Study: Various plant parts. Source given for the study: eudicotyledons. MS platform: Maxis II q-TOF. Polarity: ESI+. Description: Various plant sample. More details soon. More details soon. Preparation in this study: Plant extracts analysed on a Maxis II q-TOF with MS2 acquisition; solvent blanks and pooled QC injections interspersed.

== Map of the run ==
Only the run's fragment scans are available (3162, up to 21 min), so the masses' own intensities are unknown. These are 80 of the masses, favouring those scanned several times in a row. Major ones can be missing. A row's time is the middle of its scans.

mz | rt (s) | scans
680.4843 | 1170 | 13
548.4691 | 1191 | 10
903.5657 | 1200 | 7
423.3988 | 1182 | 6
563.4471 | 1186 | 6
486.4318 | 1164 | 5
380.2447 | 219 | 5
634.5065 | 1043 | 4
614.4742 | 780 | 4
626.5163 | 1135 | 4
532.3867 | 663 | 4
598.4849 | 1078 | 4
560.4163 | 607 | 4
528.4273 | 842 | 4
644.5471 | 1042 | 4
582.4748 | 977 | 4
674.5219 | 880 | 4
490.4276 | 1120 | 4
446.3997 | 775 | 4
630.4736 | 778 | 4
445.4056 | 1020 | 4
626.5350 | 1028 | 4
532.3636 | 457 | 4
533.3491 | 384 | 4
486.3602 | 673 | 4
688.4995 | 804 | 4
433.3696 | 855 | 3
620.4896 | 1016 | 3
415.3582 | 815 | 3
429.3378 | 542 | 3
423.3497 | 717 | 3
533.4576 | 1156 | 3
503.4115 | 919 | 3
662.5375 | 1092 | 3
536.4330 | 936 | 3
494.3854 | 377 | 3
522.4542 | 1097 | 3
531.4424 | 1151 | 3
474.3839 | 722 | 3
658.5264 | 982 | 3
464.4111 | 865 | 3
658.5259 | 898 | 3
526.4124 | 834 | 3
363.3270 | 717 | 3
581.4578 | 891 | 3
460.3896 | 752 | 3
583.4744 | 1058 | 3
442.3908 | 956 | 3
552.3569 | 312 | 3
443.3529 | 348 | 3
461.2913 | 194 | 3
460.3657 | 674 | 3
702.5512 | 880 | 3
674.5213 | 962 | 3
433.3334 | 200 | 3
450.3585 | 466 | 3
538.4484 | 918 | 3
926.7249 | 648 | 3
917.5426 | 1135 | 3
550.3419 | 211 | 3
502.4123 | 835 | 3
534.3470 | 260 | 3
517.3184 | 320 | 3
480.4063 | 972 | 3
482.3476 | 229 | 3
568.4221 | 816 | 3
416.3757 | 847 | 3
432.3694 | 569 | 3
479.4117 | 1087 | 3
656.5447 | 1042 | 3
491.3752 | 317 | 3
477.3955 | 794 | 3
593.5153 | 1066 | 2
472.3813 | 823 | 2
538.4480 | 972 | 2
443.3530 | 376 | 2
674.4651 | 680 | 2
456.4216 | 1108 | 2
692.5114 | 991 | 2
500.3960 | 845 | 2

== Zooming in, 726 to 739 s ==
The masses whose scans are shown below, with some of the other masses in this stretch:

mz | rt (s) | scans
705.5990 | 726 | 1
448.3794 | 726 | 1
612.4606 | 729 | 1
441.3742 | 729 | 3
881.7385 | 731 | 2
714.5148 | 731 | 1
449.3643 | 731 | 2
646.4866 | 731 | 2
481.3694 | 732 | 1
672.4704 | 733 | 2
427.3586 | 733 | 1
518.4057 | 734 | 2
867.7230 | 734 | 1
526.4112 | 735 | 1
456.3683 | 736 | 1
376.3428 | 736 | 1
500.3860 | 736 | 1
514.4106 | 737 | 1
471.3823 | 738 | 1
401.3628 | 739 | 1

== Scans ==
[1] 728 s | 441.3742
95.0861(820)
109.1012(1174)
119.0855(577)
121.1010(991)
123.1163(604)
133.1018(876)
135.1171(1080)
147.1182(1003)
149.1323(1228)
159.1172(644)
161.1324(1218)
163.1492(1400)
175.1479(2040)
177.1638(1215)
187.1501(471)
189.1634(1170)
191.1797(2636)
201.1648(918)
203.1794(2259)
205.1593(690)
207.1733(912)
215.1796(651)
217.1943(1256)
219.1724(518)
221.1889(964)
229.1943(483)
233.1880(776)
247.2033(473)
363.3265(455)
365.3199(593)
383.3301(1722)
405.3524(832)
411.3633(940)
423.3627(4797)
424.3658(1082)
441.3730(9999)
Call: Ion formula C30H49O2+; adduct and structure open. Estimated probability 1.00. Likely class: Prenol lipids.
Fragment ions:
95.0861 = C7H11+
109.1012 = C8H13+
119.0855 = C9H11+
177.1638 = C13H21+
187.1501 = C14H19+
189.1634 = C14H21+
191.1797 = C14H23+
201.1648 = C15H21+
203.1794 = C15H23+
205.1593 = C14H21O+
215.1796 = C16H23+
363.3265 = C24H43O2+
365.3199 = C27H41+
383.3301 = C27H43O+
405.3524 = C30H45+
411.3633 = C29H47O+
423.3627 = C30H47O+
441.3730 = precursor

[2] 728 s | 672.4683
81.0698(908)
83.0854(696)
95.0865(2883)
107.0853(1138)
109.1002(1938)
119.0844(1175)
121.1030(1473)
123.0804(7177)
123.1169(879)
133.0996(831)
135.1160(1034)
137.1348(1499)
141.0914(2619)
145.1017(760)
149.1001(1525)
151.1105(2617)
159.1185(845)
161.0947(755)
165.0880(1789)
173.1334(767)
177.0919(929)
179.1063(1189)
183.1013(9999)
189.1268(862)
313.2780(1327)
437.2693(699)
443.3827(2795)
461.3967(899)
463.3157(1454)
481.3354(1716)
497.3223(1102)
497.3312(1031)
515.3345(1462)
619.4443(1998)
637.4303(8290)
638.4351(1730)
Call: Tentative composition C36H66NO10+. Estimated probability 0.54.
Fragment ions:
81.0698 = C6H9+
83.0854 = C6H11+
95.0865 = C7H11+
107.0853 = C8H11+
123.0804 = C8H11O+
141.0914 = C8H13O2+
145.1017 = C11H13+
173.1334 = C13H17+
177.0919 = C11H13O2+
179.1063 = C11H15O2+
183.1013 = C10H15O3+
313.2780 = C22H35N+•
497.3312 = C24H49O10+
619.4443 = C33H63O10+
637.4303 = C36H61O9+

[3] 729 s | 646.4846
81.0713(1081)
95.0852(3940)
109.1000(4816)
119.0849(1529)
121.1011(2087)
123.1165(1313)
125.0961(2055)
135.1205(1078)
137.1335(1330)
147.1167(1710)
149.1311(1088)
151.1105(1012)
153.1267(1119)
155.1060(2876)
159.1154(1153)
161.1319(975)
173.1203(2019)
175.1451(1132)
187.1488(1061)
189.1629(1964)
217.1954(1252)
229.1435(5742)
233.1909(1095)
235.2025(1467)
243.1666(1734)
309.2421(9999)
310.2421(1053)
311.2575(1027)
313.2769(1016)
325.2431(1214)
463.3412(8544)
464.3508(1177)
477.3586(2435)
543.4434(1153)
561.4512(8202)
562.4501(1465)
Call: By mass alone: 137.1335 C10H17+, 95.0852 C7H11+, 81.0713 C6H9+. No confident formula. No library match.

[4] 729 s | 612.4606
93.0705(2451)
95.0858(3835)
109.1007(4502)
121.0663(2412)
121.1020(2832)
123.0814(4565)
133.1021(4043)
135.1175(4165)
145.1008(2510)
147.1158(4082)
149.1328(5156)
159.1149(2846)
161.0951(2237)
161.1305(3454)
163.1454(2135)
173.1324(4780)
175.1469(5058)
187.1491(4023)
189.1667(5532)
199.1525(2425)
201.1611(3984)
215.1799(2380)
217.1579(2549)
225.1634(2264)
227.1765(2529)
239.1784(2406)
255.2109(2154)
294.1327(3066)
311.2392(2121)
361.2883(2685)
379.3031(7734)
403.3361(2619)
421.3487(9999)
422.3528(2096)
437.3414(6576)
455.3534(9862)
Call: By mass alone: 123.0814 C8H11O+, 121.0663 C8H9O+, 95.0858 C7H11+, 93.0705 C7H9+. No confident formula. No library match.

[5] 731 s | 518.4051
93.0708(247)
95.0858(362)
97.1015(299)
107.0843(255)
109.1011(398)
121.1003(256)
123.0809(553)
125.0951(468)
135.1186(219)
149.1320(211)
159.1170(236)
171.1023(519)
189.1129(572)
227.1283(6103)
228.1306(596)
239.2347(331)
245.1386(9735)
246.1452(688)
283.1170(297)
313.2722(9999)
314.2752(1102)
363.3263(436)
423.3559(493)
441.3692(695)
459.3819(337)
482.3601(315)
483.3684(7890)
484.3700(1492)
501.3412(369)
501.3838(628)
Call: Ion formula C28H56NO7+; adduct and structure open. Estimated probability 1.00. Likely class: Glycerolipids.
Fragment ions:
123.0809 = C8H11O+
171.1023 = C9H15O3+
189.1129 = C9H17O4+
227.1283 = C12H19O4+
245.1386 = C12H21O5+
483.3684 = C28H51O6+
501.3838 = C28H53O7+

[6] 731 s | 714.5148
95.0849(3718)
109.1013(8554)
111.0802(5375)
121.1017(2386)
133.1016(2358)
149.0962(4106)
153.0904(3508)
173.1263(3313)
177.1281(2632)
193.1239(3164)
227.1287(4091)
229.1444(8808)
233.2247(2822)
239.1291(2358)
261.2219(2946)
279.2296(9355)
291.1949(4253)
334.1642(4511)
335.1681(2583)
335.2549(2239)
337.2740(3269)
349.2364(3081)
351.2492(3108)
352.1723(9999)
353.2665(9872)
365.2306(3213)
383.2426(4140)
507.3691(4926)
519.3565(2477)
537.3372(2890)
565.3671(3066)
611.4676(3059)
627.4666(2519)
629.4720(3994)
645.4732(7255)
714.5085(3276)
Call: By mass alone: 109.1013 C8H13+. No confident formula. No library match.

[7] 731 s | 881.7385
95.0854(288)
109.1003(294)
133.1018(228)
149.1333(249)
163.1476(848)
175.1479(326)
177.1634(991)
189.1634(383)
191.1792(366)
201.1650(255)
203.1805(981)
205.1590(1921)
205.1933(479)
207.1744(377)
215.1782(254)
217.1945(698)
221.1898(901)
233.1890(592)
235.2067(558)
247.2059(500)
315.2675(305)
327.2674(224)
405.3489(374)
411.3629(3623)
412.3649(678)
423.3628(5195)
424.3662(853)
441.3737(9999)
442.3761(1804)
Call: Tentative composition C60H97O4+. Estimated probability 0.56.
Fragment ions:
177.1634 = C13H21+
203.1805 = C15H23+
205.1590 = C14H21O+
217.1945 = C16H25+
221.1898 = C15H25O+
235.2067 = C16H27O+
247.2059 = C17H27O+
411.3629 = C29H47O+
423.3628 = C30H47O+
441.3737 = C30H49O2+

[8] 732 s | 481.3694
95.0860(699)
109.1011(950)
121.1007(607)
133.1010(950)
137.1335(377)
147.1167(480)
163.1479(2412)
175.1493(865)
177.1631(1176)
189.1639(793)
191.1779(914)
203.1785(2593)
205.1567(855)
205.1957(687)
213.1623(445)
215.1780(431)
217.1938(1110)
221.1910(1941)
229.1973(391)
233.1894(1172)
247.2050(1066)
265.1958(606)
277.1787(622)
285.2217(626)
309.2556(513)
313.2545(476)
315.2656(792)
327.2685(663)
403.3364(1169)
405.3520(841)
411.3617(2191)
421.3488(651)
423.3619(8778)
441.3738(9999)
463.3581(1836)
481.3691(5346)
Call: Tentative composition C30H50NaO3+. Another ion of the same compound would help confirm this. Estimated probability 0.89.
Fragment ions:
95.0860 = C7H11+
109.1011 = C8H13+
189.1639 = C14H21+
205.1567 = C12H22NaO+
205.1957 = C15H25+
221.1910 = C15H25O+
277.1787 = C15H26NaO3+
313.2545 = C22H33O+
315.2656 = C20H36NaO+
421.3488 = C30H45O+
463.3581 = C30H48NaO2+
481.3691 = precursor

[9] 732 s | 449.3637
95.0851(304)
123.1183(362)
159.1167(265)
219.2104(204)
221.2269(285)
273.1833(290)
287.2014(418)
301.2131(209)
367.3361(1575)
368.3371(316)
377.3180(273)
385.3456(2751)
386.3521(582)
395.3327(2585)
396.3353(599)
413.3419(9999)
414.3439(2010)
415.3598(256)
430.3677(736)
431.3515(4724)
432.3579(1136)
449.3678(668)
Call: Ion formula C28H49O4+; adduct and structure open. Estimated probability 0.99.
Fragment ions:
367.3361 = C27H43+
385.3456 = C27H45O+
395.3327 = C28H43O+
413.3419 = C28H45O2+
431.3515 = C28H47O3+
449.3678 = precursor

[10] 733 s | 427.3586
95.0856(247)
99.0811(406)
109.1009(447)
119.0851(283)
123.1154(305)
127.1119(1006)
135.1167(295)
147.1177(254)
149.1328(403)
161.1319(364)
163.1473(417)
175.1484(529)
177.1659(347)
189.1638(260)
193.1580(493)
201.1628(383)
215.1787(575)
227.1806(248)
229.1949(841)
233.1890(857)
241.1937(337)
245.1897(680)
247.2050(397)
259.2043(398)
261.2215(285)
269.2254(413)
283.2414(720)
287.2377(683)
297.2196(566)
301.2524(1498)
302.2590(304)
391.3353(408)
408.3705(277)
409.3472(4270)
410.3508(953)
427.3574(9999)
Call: Ion formula C29H47O2+; adduct and structure open. Estimated probability 0.99.
Fragment ions:
95.0856 = C7H11+
99.0811 = C6H11O+
109.1009 = C8H13+
119.0851 = C9H11+
127.1119 = C8H15O+
189.1638 = C14H21+
227.1806 = C17H23+
229.1949 = C17H25+
245.1897 = C17H25O+
247.2050 = C17H27O+
261.2215 = C18H29O+
283.2414 = C21H31+
287.2377 = C20H31O+
301.2524 = C21H33O+
391.3353 = C29H43+
409.3472 = C29H45O+
427.3574 = precursor

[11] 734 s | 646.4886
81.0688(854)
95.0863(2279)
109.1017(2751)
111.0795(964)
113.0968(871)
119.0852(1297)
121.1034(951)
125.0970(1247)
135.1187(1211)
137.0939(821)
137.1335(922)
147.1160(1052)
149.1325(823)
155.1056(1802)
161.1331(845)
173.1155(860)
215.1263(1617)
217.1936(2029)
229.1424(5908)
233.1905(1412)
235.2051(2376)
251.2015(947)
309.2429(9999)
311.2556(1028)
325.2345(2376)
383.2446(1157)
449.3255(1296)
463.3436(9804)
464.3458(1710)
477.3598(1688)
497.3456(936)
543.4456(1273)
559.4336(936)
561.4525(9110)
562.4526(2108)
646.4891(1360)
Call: By mass alone: 137.1335 C10H17+, 125.0970 C8H13O+, 109.1017 C8H13+, 95.0863 C7H11+. No confident formula. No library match.

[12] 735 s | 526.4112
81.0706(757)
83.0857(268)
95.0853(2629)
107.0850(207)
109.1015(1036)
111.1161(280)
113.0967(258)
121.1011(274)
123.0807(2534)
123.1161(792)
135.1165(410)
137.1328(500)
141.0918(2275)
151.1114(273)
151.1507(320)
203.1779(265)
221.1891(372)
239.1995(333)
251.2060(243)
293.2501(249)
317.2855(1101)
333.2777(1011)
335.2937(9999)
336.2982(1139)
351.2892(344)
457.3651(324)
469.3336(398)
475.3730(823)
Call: Likely formula C30H52O6 ([M+NH4]+, ion C30H56NO6+). Estimated probability 0.93.
Fragment ions:
81.0706 = C6H9+
95.0853 = C7H11+
109.1015 = C8H13+
123.0807 = C8H11O+
137.1328 = C10H17+
141.0918 = C8H13O2+
317.2855 = C22H37O+
335.2937 = C22H39O2+

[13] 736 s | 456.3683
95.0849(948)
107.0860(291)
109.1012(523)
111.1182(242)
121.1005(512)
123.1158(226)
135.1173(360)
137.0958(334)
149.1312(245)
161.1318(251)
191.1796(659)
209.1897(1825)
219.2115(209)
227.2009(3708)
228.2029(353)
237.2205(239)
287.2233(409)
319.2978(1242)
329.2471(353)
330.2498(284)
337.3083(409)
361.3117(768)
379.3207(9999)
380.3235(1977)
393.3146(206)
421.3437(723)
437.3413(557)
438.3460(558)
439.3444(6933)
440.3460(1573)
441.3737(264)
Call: Tentative composition C26H50NO5+. Estimated probability 0.81.
Fragment ions:
95.0849 = C7H11+
109.1012 = C8H13+
191.1796 = C14H23+
209.1897 = C14H25O+
227.2009 = C14H27O2+
287.2233 = C16H31O4+
361.3117 = C24H41O2+
379.3207 = C24H43O3+
439.3444 = C26H47O5+
Possible structures for C26H46O5 [M+NH4]+ (probability):
0.20 CCCCCCCCCCCCCCCCCC=C1CC(CO)(COC(C)=O)OC1=O
0.80 other

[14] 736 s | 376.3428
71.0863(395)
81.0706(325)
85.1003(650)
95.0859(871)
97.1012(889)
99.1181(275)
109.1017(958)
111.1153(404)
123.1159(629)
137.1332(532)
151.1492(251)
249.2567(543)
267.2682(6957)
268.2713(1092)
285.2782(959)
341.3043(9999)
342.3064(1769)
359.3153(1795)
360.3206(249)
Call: C21H42O4, [M+NH4]+: MG 18:0 or an isomer (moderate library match). Belongs to monoacylglycerol.
Fragment ions:
71.0863 = C5H11+
81.0706 = C6H9+
95.0859 = C7H11+
97.1012 = C7H13+
99.1181 = C7H15+
109.1017 = C8H13+
137.1332 = C10H17+
285.2782 = C18H37O2+
341.3043 = C21H41O3+

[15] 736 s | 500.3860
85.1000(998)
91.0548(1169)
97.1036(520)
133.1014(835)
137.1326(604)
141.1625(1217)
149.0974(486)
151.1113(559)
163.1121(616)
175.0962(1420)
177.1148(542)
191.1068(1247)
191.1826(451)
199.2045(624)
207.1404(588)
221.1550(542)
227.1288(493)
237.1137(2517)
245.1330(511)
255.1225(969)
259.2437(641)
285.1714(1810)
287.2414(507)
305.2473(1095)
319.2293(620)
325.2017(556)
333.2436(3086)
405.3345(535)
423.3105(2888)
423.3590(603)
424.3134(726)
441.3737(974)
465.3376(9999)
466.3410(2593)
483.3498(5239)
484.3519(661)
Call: By mass alone: 137.1326 C10H17+, 91.0548 C7H7+. No confident formula. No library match.

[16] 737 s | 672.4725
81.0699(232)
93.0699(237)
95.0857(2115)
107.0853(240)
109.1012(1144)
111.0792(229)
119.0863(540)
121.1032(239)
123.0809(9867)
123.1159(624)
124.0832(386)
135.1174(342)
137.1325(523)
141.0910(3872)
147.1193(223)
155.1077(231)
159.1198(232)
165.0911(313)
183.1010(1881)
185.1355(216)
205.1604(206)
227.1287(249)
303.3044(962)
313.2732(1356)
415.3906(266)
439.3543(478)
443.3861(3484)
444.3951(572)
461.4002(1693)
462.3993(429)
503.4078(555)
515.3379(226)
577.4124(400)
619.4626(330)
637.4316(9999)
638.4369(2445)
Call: By mass alone: 137.1325 C10H17+, 119.0863 C9H11+, 109.1012 C8H13+, 95.0857 C7H11+. No confident formula. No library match.

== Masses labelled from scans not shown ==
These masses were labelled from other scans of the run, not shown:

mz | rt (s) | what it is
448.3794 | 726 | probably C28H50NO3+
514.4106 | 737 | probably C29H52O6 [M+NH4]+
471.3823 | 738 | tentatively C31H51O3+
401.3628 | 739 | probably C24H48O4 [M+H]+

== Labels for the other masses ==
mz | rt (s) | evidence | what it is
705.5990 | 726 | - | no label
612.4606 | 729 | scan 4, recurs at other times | no label (perhaps background, or a peak's tail)
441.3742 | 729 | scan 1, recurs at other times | C30H49O2+ (perhaps background, or a peak's tail)
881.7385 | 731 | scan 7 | tentatively C60H97O4+
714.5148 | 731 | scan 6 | no label
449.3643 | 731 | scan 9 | C28H49O4+
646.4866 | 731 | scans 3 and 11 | no label
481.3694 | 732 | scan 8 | tentatively C30H50NaO3+
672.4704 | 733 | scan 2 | tentatively C36H66NO10+
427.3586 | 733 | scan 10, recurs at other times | C29H47O2+ (perhaps background, or a peak's tail)
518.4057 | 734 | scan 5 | C28H56NO7+
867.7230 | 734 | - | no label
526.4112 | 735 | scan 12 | probably C30H52O6 [M+NH4]+
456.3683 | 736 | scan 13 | tentatively C26H50NO5+
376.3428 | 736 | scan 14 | tentatively MG 18:0 or an isomer, C21H42O4 [M+NH4]+
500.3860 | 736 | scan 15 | no label